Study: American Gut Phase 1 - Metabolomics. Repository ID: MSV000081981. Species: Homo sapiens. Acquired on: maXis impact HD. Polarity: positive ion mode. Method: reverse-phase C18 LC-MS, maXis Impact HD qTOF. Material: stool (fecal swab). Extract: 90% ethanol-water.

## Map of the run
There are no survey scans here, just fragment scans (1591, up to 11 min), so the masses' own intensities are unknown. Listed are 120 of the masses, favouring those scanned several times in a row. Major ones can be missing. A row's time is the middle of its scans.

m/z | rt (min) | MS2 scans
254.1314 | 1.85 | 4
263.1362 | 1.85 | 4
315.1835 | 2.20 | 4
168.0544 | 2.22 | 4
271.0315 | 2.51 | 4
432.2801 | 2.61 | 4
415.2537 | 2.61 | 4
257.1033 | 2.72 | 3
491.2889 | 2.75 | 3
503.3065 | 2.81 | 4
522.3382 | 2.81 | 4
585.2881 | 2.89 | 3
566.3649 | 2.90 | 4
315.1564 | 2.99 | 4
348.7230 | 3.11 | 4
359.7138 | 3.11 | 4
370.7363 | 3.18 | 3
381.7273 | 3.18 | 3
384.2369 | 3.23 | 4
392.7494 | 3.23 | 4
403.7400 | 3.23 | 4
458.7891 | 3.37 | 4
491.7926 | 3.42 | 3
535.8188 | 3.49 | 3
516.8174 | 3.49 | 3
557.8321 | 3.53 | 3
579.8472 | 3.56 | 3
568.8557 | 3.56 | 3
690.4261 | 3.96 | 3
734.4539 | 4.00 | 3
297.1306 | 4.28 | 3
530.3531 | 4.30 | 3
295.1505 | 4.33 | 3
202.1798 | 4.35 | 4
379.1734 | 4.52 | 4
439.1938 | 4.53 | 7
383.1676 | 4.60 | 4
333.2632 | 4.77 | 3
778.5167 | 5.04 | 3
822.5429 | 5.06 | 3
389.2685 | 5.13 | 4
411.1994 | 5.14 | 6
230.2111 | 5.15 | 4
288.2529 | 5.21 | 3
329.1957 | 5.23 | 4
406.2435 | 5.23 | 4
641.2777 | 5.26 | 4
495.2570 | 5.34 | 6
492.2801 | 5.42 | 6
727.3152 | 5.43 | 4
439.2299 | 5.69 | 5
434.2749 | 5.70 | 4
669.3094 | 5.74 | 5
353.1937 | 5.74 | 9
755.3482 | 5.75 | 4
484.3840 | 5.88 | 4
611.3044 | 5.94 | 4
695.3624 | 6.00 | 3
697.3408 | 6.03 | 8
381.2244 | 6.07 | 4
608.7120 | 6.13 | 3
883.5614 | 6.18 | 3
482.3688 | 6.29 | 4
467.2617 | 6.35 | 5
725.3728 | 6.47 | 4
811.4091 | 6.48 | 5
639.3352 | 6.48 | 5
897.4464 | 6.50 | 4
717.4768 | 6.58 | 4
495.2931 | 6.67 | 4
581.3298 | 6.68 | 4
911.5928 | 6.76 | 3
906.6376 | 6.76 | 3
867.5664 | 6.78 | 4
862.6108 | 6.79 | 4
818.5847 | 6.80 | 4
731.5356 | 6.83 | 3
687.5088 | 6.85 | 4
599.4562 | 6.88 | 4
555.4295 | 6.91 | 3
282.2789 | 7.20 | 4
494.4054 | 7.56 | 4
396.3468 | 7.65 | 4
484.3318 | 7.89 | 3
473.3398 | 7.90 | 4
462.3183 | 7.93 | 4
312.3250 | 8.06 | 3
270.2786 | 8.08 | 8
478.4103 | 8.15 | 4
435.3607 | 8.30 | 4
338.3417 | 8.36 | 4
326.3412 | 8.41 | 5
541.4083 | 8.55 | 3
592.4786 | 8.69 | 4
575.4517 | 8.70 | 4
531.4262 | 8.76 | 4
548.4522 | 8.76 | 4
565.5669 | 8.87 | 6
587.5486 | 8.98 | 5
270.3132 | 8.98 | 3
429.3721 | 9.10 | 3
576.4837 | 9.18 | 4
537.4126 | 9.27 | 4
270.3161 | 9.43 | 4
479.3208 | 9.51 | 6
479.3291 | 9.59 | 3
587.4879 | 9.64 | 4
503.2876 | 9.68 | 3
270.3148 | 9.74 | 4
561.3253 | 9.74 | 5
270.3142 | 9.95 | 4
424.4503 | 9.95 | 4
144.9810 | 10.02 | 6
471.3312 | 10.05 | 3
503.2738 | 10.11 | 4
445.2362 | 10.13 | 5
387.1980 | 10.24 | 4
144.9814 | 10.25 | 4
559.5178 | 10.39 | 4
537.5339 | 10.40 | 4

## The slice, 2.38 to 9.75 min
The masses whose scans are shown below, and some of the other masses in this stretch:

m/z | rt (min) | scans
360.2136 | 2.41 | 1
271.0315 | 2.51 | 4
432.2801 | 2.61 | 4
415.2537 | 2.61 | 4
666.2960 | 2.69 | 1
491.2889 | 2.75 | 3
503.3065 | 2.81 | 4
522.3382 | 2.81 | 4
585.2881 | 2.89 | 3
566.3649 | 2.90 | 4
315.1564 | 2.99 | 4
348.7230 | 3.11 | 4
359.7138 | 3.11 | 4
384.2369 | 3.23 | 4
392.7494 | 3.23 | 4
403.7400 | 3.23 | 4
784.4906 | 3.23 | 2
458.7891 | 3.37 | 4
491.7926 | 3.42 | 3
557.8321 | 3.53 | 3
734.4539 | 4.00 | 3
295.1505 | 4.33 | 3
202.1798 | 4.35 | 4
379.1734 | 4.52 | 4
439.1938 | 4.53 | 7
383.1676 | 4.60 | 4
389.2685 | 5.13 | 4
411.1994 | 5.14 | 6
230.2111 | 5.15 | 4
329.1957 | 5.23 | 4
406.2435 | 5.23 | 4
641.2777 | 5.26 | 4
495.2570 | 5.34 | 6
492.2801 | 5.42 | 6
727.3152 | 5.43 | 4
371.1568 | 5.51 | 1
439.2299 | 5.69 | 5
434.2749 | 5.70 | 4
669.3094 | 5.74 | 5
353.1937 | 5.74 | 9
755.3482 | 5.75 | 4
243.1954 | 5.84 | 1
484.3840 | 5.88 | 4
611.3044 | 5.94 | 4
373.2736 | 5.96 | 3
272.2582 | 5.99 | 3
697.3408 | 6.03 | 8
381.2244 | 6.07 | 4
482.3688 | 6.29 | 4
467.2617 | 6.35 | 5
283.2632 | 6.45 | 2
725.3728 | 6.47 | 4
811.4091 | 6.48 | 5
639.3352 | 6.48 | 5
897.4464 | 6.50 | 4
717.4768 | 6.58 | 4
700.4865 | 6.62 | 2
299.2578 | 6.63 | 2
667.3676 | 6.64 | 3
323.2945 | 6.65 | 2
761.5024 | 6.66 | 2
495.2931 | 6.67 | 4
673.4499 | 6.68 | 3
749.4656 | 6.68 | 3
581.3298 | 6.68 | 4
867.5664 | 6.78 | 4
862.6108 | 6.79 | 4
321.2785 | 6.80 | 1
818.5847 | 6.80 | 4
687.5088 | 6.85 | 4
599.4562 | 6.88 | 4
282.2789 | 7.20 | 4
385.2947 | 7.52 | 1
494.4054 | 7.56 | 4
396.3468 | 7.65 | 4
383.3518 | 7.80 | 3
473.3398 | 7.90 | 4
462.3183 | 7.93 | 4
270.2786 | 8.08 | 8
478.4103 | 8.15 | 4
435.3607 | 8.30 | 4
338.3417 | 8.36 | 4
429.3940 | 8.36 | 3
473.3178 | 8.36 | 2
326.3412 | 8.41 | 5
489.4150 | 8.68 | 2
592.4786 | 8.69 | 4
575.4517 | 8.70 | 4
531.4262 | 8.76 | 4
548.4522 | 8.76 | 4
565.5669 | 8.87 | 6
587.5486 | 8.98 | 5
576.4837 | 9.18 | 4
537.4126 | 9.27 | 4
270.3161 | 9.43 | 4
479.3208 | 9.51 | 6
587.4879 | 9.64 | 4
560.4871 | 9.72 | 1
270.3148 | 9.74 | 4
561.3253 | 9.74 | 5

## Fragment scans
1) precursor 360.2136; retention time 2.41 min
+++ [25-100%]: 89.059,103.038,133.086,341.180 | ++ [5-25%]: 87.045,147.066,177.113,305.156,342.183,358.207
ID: Low-mass fragments fit 103.038 C4H7O3+, 89.059 C4H9O2+, 87.045 C4H7O2+.

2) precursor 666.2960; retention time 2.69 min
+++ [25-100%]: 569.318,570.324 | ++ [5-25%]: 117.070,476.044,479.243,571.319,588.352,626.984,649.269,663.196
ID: Candidate ion formulas, none certain: C30H52NO11S2+ 0.21. Low-mass fragments fit 117.070 C9H9+.

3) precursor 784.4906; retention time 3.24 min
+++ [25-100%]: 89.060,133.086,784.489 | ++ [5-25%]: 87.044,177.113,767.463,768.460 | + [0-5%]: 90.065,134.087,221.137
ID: Composition C34H74NO18+; not identified further.
Assigned peaks:
  87.044 C4H7O2+
  89.060 C4H9O2+
  133.086 C6H13O3+
  177.113 C8H17O4+
  221.137 C10H21O5+
  767.463 C34H71O18+ (NH3 lost)
  768.460 C33H70NO18+ (CH4 lost)
  784.489 C34H74NO18+ precursor

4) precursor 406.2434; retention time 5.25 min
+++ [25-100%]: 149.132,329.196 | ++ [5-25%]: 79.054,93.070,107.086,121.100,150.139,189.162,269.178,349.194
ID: C19H36NO8+; most likely C19H32O8 as [M+NH4]+. No structure assigned.
Assigned peaks:
  79.054 C6H7+
  93.070 C7H9+
  107.086 C8H11+
  149.132 C11H17+
  189.162 C14H21+
  329.196 C17H29O6+ (C2H7NO2 lost)

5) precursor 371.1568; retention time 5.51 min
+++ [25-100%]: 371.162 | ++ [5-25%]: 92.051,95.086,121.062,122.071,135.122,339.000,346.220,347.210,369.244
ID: Low-mass fragments fit 95.086 C7H11+.

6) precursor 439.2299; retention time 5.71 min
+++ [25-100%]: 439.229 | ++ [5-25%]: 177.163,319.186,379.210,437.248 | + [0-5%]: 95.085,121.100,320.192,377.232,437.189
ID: C21H36NaO8+; most likely C21H36O8 as [M+Na]+. No structure assigned.
Assigned peaks:
  95.085 C7H11+
  177.163 C13H21+
  319.186 C17H28NaO4+ (C4H8O4 lost)
  439.229 C21H36NaO8+ precursor

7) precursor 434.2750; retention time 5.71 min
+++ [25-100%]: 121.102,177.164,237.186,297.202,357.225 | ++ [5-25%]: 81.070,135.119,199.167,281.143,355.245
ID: Comes out with scan 6, and the two masses fit one molecule, C21H36O8, as [M+Na]+ there and [M+NH4]+ here. The ion is then C21H40NO8+.
Chance of each structure for C21H36O8 [M+NH4]+:
  [7-acetyloxy-4,4-bis(3-acetyloxypropyl)heptyl] acetate, CC(=O)OCCCC(CCCOC(C)=O)(CCCOC(C)=O)CCCOC(C)=O (0.07)
  [(2S,3S,4R)-2,3,4-triacetyloxytridecyl] acetate, CCCCCCCCCC(OC(C)=O)C(OC(C)=O)C(COC(C)=O)OC(C)=O (0.05)
  something else (0.88)
Assigned peaks:
  81.070 C6H9+
  121.102 C9H13+
  177.164 C13H21+
  237.186 C15H25O2+ (C6H15NO6 lost)
  355.245 C20H35O5+ (CH5NO3 lost)
  357.225 C19H33O6+ (C2H7NO2 lost)

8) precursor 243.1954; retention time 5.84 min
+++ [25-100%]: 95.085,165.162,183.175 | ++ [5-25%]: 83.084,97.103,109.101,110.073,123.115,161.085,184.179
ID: Composition C14H27O3+; not identified further. This scan alone may not settle the call.
Chance of each structure for C14H26O3 [M+H]+:
  [(Z)-12-hydroxydodec-9-enyl] acetate, CC(=O)OCCCCCCCCC=CCCO (0.13)
  something else (0.87)
Assigned peaks:
  95.085 C7H11+ (C7H16O3 lost)
  109.101 C8H13+ (C6H14O3 lost)
  183.175 C12H23O+ (C2H4O2 lost)

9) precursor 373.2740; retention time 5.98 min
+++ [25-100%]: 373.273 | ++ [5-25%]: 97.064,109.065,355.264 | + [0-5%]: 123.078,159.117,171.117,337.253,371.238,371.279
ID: Composition C24H37O3+; not identified further.
Assigned peaks:
  97.064 C6H9O+
  109.065 C7H9O+
  159.117 C12H15+
  171.117 C13H15+
  337.253 C24H33O+ (2 H2O lost)
  355.264 C24H35O2+ (H2O lost)
  373.273 C24H37O3+ precursor

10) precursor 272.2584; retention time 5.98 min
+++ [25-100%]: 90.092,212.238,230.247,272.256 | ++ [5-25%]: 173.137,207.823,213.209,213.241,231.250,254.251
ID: Composition C16H34NO2+; not identified further.
Chance of each structure for C16H33NO2 [M+H]+:
  2-(dimethylamino)ethyl dodecanoate, CCCCCCCCCCCC(=O)OCCN(C)C (0.05)
  N-ethyl-N-(2-hydroxyethyl)dodecanamide, CCCCCCCCCCCC(=O)N(CC)CCO (0.04)
  CCCCCCCCCCCC(=O)OCC(C)(C)N (in silico) (0.04)
  N-(4-hydroxybutyl)dodecanamide, CCCCCCCCCCCC(=O)NCCCCO (0.03)
  something else (0.84)
Assigned peaks:
  90.092 C4H12NO+ (C12H22O lost)
  212.238 C14H30N+ (C2H4O2 lost)
  230.247 C14H32NO+ (C2H2O lost)
  272.256 C16H34NO2+ precursor

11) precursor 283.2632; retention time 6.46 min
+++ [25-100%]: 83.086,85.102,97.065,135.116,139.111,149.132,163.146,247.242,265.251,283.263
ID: Composition C18H35O2+; not identified further.
Assigned peaks:
  83.086 C6H11+
  85.102 C6H13+ (C12H22O2 lost)
  97.065 C6H9O+ (C12H26O lost)
  135.116 C10H15+
  139.111 C9H15O+ (C9H20O lost)
  149.132 C11H17+
  247.242 C18H31+ (2 H2O lost)
  265.251 C18H33O+ (H2O lost)
  283.263 C18H35O2+ precursor

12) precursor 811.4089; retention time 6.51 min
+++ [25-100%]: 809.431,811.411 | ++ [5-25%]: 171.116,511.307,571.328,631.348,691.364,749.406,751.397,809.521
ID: Best ion formula, uncertain: C41H63O16+. This scan alone may not settle the call.

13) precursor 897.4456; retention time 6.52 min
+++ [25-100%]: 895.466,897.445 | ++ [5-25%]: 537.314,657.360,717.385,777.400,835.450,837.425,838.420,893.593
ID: Best ion formula, uncertain: C43H70NaO18+. This scan alone may not settle the call.
Assigned peaks:
  537.314 C31H46NaO6+
  657.360 C35H54NaO10+
  897.445 C43H70NaO18+ precursor

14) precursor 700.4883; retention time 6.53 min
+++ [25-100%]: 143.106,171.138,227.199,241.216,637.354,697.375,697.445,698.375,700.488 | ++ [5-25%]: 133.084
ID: Best ion formula, uncertain: C36H72NNaO8P+. Some main peaks are unassigned, so the spectrum may be mixed.

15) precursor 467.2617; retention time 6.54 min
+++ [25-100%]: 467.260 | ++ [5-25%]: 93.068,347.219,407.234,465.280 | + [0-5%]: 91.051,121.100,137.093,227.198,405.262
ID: Best ion formula, uncertain: C23H40NaO8+.

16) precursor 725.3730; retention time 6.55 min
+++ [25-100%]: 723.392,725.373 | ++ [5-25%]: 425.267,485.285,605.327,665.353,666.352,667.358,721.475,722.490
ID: Best ion formula, uncertain: C35H58NaO14+. This scan alone may not settle the call.
Assigned peaks:
  425.267 C25H38NaO4+
  485.285 C27H42NaO6+
  605.327 C31H50NaO10+ (C4H8O4 lost)
  725.373 C35H58NaO14+ precursor

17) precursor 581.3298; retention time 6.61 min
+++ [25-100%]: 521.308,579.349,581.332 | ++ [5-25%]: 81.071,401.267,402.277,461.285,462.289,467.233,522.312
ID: Best ion formula, uncertain: C31H49O10+. This scan alone may not settle the call.

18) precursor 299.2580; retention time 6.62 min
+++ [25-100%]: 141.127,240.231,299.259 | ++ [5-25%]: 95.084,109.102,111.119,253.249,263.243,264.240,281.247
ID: Composition C18H35O3+; not identified further.

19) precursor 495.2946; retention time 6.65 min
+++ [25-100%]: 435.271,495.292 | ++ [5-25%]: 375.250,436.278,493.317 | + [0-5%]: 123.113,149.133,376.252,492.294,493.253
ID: Best ion formula, uncertain: C25H44NaO8+. This scan alone may not settle the call.
Assigned peaks:
  149.133 C11H17+
  375.250 C21H36NaO4+ (C4H8O4 lost)
  435.271 C23H40NaO6+ (C2H4O2 lost)
  495.292 C25H44NaO8+ precursor

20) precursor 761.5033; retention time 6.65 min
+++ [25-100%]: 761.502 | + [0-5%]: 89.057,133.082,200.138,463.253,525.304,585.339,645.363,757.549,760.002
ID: Best ion formula, uncertain: C40H73O13+. This scan alone may not settle the call.

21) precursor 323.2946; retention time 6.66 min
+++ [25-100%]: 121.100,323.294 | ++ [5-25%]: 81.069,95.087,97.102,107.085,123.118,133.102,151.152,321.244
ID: Likely the lipid FA 19:2 ethyl ester (C21H38O2, [M+H]+).

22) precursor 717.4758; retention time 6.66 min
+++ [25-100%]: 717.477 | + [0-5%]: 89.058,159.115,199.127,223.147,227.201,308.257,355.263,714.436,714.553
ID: Best ion formula, uncertain: C38H69O12+. This scan alone may not settle the call.

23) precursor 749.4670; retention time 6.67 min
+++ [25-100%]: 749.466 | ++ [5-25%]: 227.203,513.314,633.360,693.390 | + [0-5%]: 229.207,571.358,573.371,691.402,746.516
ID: Composition C36H70NaO14+; not identified further. This ion alone may not settle the call.

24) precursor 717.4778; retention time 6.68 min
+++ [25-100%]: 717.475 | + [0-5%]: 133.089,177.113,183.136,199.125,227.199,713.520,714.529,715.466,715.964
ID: Best ion formula, uncertain: C38H69O12+. This scan alone may not settle the call.

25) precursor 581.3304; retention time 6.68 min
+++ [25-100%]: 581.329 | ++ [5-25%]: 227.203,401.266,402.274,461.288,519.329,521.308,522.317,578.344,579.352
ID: Best ion formula, uncertain: C31H49O10+. This scan alone may not settle the call.

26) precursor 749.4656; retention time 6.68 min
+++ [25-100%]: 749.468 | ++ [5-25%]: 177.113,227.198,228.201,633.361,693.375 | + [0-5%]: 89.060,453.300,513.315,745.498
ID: Composition C36H70NaO14+; not identified further. This ion alone may not settle the call.

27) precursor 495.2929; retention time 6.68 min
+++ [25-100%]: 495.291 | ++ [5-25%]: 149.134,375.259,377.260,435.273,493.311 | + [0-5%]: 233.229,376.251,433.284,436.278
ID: Best ion formula, uncertain: C25H44NaO8+. This scan alone may not settle the call.

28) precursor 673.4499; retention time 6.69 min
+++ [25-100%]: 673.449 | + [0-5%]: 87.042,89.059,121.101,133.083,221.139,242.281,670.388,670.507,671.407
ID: Best ion formula, uncertain: C36H65O11+. This scan alone may not settle the call.

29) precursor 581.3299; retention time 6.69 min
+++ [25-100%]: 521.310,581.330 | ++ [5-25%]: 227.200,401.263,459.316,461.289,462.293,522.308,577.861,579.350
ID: Best ion formula, uncertain: C31H49O10+. This scan alone may not settle the call.
Assigned peaks:
  227.200 C14H27O2+
  461.289 C27H41O6+ (C4H8O4 lost)
  521.310 C29H45O8+ (C2H4O2 lost)
  581.330 C31H49O10+ precursor

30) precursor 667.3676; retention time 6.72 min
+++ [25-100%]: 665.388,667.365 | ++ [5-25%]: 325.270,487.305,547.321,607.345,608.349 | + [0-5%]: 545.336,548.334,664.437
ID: Mass differences fit C2H4O2 to 607.345, C6H12O6 to 487.305.

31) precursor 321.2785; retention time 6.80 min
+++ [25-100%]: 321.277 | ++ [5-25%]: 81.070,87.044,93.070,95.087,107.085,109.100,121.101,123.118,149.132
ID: Composition C21H37O2+; not identified further.
Assigned peaks:
  81.070 C6H9+
  87.044 C4H7O2+
  93.070 C7H9+
  107.085 C8H11+
  121.101 C9H13+
  149.132 C11H17+ (C10H20O2 lost)
  321.277 C21H37O2+ precursor

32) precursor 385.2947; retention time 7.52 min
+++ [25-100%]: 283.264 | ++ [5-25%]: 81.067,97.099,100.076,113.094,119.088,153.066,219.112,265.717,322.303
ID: Best ion formula, uncertain: C22H41O5+. This ion alone may not settle the call.

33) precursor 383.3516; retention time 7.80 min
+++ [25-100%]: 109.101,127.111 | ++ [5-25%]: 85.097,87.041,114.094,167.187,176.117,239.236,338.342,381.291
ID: Composition C24H47O3+; not identified further.
Assigned peaks:
  109.101 C8H13+
  127.111 C8H15O+
  239.236 C16H31O+ (C8H16O2 lost)

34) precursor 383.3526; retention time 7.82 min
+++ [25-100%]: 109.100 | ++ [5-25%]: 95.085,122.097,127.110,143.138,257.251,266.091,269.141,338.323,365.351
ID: Composition C24H47O3+; not identified further.
Assigned peaks:
  95.085 C7H11+
  109.100 C8H13+

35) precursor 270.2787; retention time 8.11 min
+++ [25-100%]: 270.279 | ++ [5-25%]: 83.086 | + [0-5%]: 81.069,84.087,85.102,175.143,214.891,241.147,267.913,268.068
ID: Composition C17H36NO+; not identified further.
Assigned peaks:
  81.069 C6H9+
  83.086 C6H11+ (C11H25NO lost)
  270.279 C17H36NO+ precursor

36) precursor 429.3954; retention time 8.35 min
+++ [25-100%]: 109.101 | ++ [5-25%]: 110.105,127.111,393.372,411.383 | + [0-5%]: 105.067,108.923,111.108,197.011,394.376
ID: C26H53O4+; most likely C26H52O4 as [M+H]+. No structure assigned.
Assigned peaks:
  109.101 C8H13+
  127.111 C8H15O+
  393.372 C26H49O2+ (2 H2O lost)
  411.383 C26H51O3+ (H2O lost)

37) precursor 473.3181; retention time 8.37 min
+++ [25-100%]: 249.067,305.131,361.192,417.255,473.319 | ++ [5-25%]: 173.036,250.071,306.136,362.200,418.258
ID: C29H46O3P+; most likely C29H45O3P as [M+H]+. No structure assigned.
Chance of each structure for C29H45O3P [M+H]+:
  CC(C)(C)c1ccc(OP(C)(=O)Oc2ccc(C(C)(C)C)cc2C(C)(C)C)c(C(C)(C)C)c1 (0.25)
  bis(2,4-ditert-butylphenyl) methyl phosphite, COP(Oc1ccc(C(C)(C)C)cc1C(C)(C)C)Oc1ccc(C(C)(C)C)cc1C(C)(C)C (0.14)
  Cc1cc(C(C)(C)C)c(OP(O)Oc2ccc(C(C)(C)C)cc2C(C)(C)C)c(C(C)(C)C)c1 (0.11)
  something else (0.50)
Assigned peaks:
  173.036 C7H10O3P+
  249.067 C13H14O3P+
  305.131 C17H22O3P+ (C12H24 lost)
  361.192 C21H30O3P+ (C8H16 lost)
  362.200 C21H31O3P+•
  417.255 C25H38O3P+ (C4H8 lost)
  473.319 C29H46O3P+ precursor

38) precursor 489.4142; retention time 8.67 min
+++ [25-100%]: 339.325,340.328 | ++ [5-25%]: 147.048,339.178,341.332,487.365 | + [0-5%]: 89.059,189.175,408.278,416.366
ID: C28H57O6+; most likely C28H56O6 as [M+H]+. No structure assigned.
Chance of each structure for C28H56O6 [M+H]+:
  CCCCCCCCCCCCCCCCCCCC(=O)OCCOCCOCCOCCO (in silico) (0.14)
  CCCCCCCCC=CCCCCCCCCOCCOCCOCCOCCOCCO (0.03)
  something else (0.83)
Assigned peaks:
  339.325 C22H43O2+ (C6H14O4 lost)

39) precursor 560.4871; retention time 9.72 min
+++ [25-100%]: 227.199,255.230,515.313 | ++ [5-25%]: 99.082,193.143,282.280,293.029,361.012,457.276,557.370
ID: Best ion formula, uncertain: C32H66NO6+. This ion alone may not settle the call.
Assigned peaks:
  193.143 C9H21O4+
  227.199 C14H27O2+
  255.230 C16H31O2+
  282.280 C18H36NO+

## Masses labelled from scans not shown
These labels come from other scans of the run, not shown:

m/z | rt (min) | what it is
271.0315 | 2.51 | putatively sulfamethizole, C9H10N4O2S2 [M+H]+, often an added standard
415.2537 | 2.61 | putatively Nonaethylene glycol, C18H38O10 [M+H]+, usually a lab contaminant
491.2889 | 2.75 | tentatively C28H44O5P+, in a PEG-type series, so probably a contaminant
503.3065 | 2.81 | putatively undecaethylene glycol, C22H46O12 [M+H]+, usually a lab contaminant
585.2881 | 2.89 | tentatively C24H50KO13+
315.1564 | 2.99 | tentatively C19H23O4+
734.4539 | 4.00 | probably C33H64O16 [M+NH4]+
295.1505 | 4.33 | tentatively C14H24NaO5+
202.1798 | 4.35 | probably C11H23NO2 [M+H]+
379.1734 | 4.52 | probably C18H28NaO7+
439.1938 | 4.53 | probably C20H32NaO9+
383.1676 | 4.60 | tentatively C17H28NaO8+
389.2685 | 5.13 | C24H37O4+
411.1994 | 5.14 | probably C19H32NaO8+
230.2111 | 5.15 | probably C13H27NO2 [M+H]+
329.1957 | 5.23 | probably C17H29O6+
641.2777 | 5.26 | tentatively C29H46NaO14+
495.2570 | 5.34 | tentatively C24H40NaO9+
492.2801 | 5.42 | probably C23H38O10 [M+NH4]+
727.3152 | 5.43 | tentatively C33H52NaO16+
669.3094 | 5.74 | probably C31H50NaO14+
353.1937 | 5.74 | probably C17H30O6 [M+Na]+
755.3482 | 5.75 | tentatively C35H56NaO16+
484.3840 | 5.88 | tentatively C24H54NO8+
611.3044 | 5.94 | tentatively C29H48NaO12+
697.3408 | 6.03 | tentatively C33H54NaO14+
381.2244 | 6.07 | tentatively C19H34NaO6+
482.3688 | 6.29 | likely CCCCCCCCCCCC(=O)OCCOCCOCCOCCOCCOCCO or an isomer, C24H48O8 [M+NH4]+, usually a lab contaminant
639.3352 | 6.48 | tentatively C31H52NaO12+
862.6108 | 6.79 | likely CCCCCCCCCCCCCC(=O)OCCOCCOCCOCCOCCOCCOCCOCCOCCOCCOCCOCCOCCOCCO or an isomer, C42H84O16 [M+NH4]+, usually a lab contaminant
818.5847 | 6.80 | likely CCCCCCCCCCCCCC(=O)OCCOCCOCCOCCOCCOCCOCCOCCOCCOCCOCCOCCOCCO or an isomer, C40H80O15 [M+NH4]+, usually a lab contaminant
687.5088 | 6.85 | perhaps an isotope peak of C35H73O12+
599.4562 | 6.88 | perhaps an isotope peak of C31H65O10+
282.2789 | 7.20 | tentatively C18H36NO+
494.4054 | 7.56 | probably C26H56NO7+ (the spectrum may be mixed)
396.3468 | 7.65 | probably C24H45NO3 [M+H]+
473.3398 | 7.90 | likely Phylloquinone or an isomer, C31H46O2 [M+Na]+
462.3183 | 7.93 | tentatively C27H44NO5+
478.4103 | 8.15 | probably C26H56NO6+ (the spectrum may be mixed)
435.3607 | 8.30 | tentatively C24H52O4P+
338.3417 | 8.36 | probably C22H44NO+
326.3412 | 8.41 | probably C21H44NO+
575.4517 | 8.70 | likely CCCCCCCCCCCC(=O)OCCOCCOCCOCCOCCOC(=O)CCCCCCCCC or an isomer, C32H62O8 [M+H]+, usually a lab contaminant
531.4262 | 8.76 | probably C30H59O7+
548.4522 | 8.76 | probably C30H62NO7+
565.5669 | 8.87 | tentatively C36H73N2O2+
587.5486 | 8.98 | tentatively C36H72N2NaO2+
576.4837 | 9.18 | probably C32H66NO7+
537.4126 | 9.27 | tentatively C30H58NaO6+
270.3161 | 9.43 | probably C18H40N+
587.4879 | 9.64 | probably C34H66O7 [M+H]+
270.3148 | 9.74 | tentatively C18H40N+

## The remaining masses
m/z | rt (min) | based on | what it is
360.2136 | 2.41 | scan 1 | unassigned
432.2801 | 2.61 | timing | probably [M+NH4]+ of the molecule that gives 415.2537 (putatively Nonaethylene glycol), usually a lab contaminant
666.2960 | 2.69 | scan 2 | unassigned
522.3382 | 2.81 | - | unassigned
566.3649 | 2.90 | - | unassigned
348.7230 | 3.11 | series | likely an ethoxylated polymer, one of a series 44.026 Da apart in neutral mass
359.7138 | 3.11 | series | likely an ethoxylated polymer, one of a series 44.026 Da apart in neutral mass
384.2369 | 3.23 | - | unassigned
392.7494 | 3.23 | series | likely an ethoxylated polymer, one of a series 44.026 Da apart in neutral mass
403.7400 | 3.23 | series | likely an ethoxylated polymer, one of a series 44.026 Da apart in neutral mass
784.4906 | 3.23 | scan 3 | C34H74NO18+
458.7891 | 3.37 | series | likely an ethoxylated polymer, one of a series 44.026 Da apart in neutral mass
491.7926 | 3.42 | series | likely an ethoxylated polymer, one of a series 44.026 Da apart in neutral mass
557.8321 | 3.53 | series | likely an ethoxylated polymer, one of a series 44.026 Da apart in neutral mass
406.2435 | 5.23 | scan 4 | probably C19H32O8 [M+NH4]+
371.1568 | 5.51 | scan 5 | unassigned
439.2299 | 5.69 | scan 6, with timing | probably [M+Na]+ of the molecule that gives 434.2749 (C21H36O8)
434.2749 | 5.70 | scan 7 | probably C21H36O8 [M+NH4]+
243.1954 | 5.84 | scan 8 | probably C14H27O3+
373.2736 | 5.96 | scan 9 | C24H37O3+
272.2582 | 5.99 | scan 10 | C16H34NO2+
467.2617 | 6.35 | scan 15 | tentatively C23H40NaO8+
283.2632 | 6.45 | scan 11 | C18H35O2+
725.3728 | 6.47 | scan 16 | tentatively C35H58NaO14+
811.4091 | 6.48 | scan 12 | tentatively C41H63O16+
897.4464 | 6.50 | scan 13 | tentatively C43H70NaO18+
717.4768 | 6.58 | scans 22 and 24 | tentatively C38H69O12+, in a PEG-type series, so probably a contaminant
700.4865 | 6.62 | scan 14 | tentatively C36H72NNaO8P+ (the spectrum may be mixed)
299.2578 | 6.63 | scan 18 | probably C18H35O3+
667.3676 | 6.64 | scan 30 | unassigned
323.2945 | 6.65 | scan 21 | likely FA 19:2 ethyl ester, C21H38O2 [M+H]+
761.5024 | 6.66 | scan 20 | tentatively C40H73O13+, in a PEG-type series, so probably a contaminant
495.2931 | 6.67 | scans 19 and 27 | tentatively C25H44NaO8+
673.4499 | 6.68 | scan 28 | tentatively C36H65O11+, in a PEG-type series, so probably a contaminant
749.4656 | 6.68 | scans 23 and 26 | probably C36H70NaO14+
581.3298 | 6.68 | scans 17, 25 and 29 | tentatively C31H49O10+
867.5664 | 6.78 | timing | probably [M+Na]+ of the molecule that gives 862.6108 (C42H84O16), usually a lab contaminant
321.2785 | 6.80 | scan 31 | C21H37O2+
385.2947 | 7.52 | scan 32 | tentatively C22H41O5+
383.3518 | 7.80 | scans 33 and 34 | C24H47O3+
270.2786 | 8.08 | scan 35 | C17H36NO+
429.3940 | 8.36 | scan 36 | probably C26H52O4 [M+H]+
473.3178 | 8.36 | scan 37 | probably C29H45O3P [M+H]+
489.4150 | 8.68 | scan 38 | probably C28H56O6 [M+H]+
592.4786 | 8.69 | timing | probably [M+NH4]+ of the molecule that gives 575.4517 (C32H62O8), usually a lab contaminant
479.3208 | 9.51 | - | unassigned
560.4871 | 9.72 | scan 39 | tentatively C32H66NO6+
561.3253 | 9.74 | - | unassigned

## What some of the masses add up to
- At 2.61 min, 2 masses probably come from one molecule, putatively Nonaethylene glycol (C18H38O10), usually a lab contaminant: 415.2537 [M+H]+ and 432.2801 [M+NH4]+.
- At 5.70 min, 2 masses probably come from one molecule, C21H36O8: 434.2749 [M+NH4]+ and 439.2299 [M+Na]+.
- At 6.79 min, 2 masses probably come from one molecule, likely CCCCCCCCCCCCCC(=O)OCCOCCOCCOCCOCCOCCOCCOCCOCCOCCOCCOCCOCCOCCO or an isomer (C42H84O16), usually a lab contaminant: 862.6108 [M+NH4]+ and 867.5664 [M+Na]+.
- At 8.70 min, 2 masses probably come from one molecule, likely CCCCCCCCCCCC(=O)OCCOCCOCCOCCOCCOC(=O)CCCCCCCCC or an isomer (C32H62O8), usually a lab contaminant: 575.4517 [M+H]+ and 592.4786 [M+NH4]+.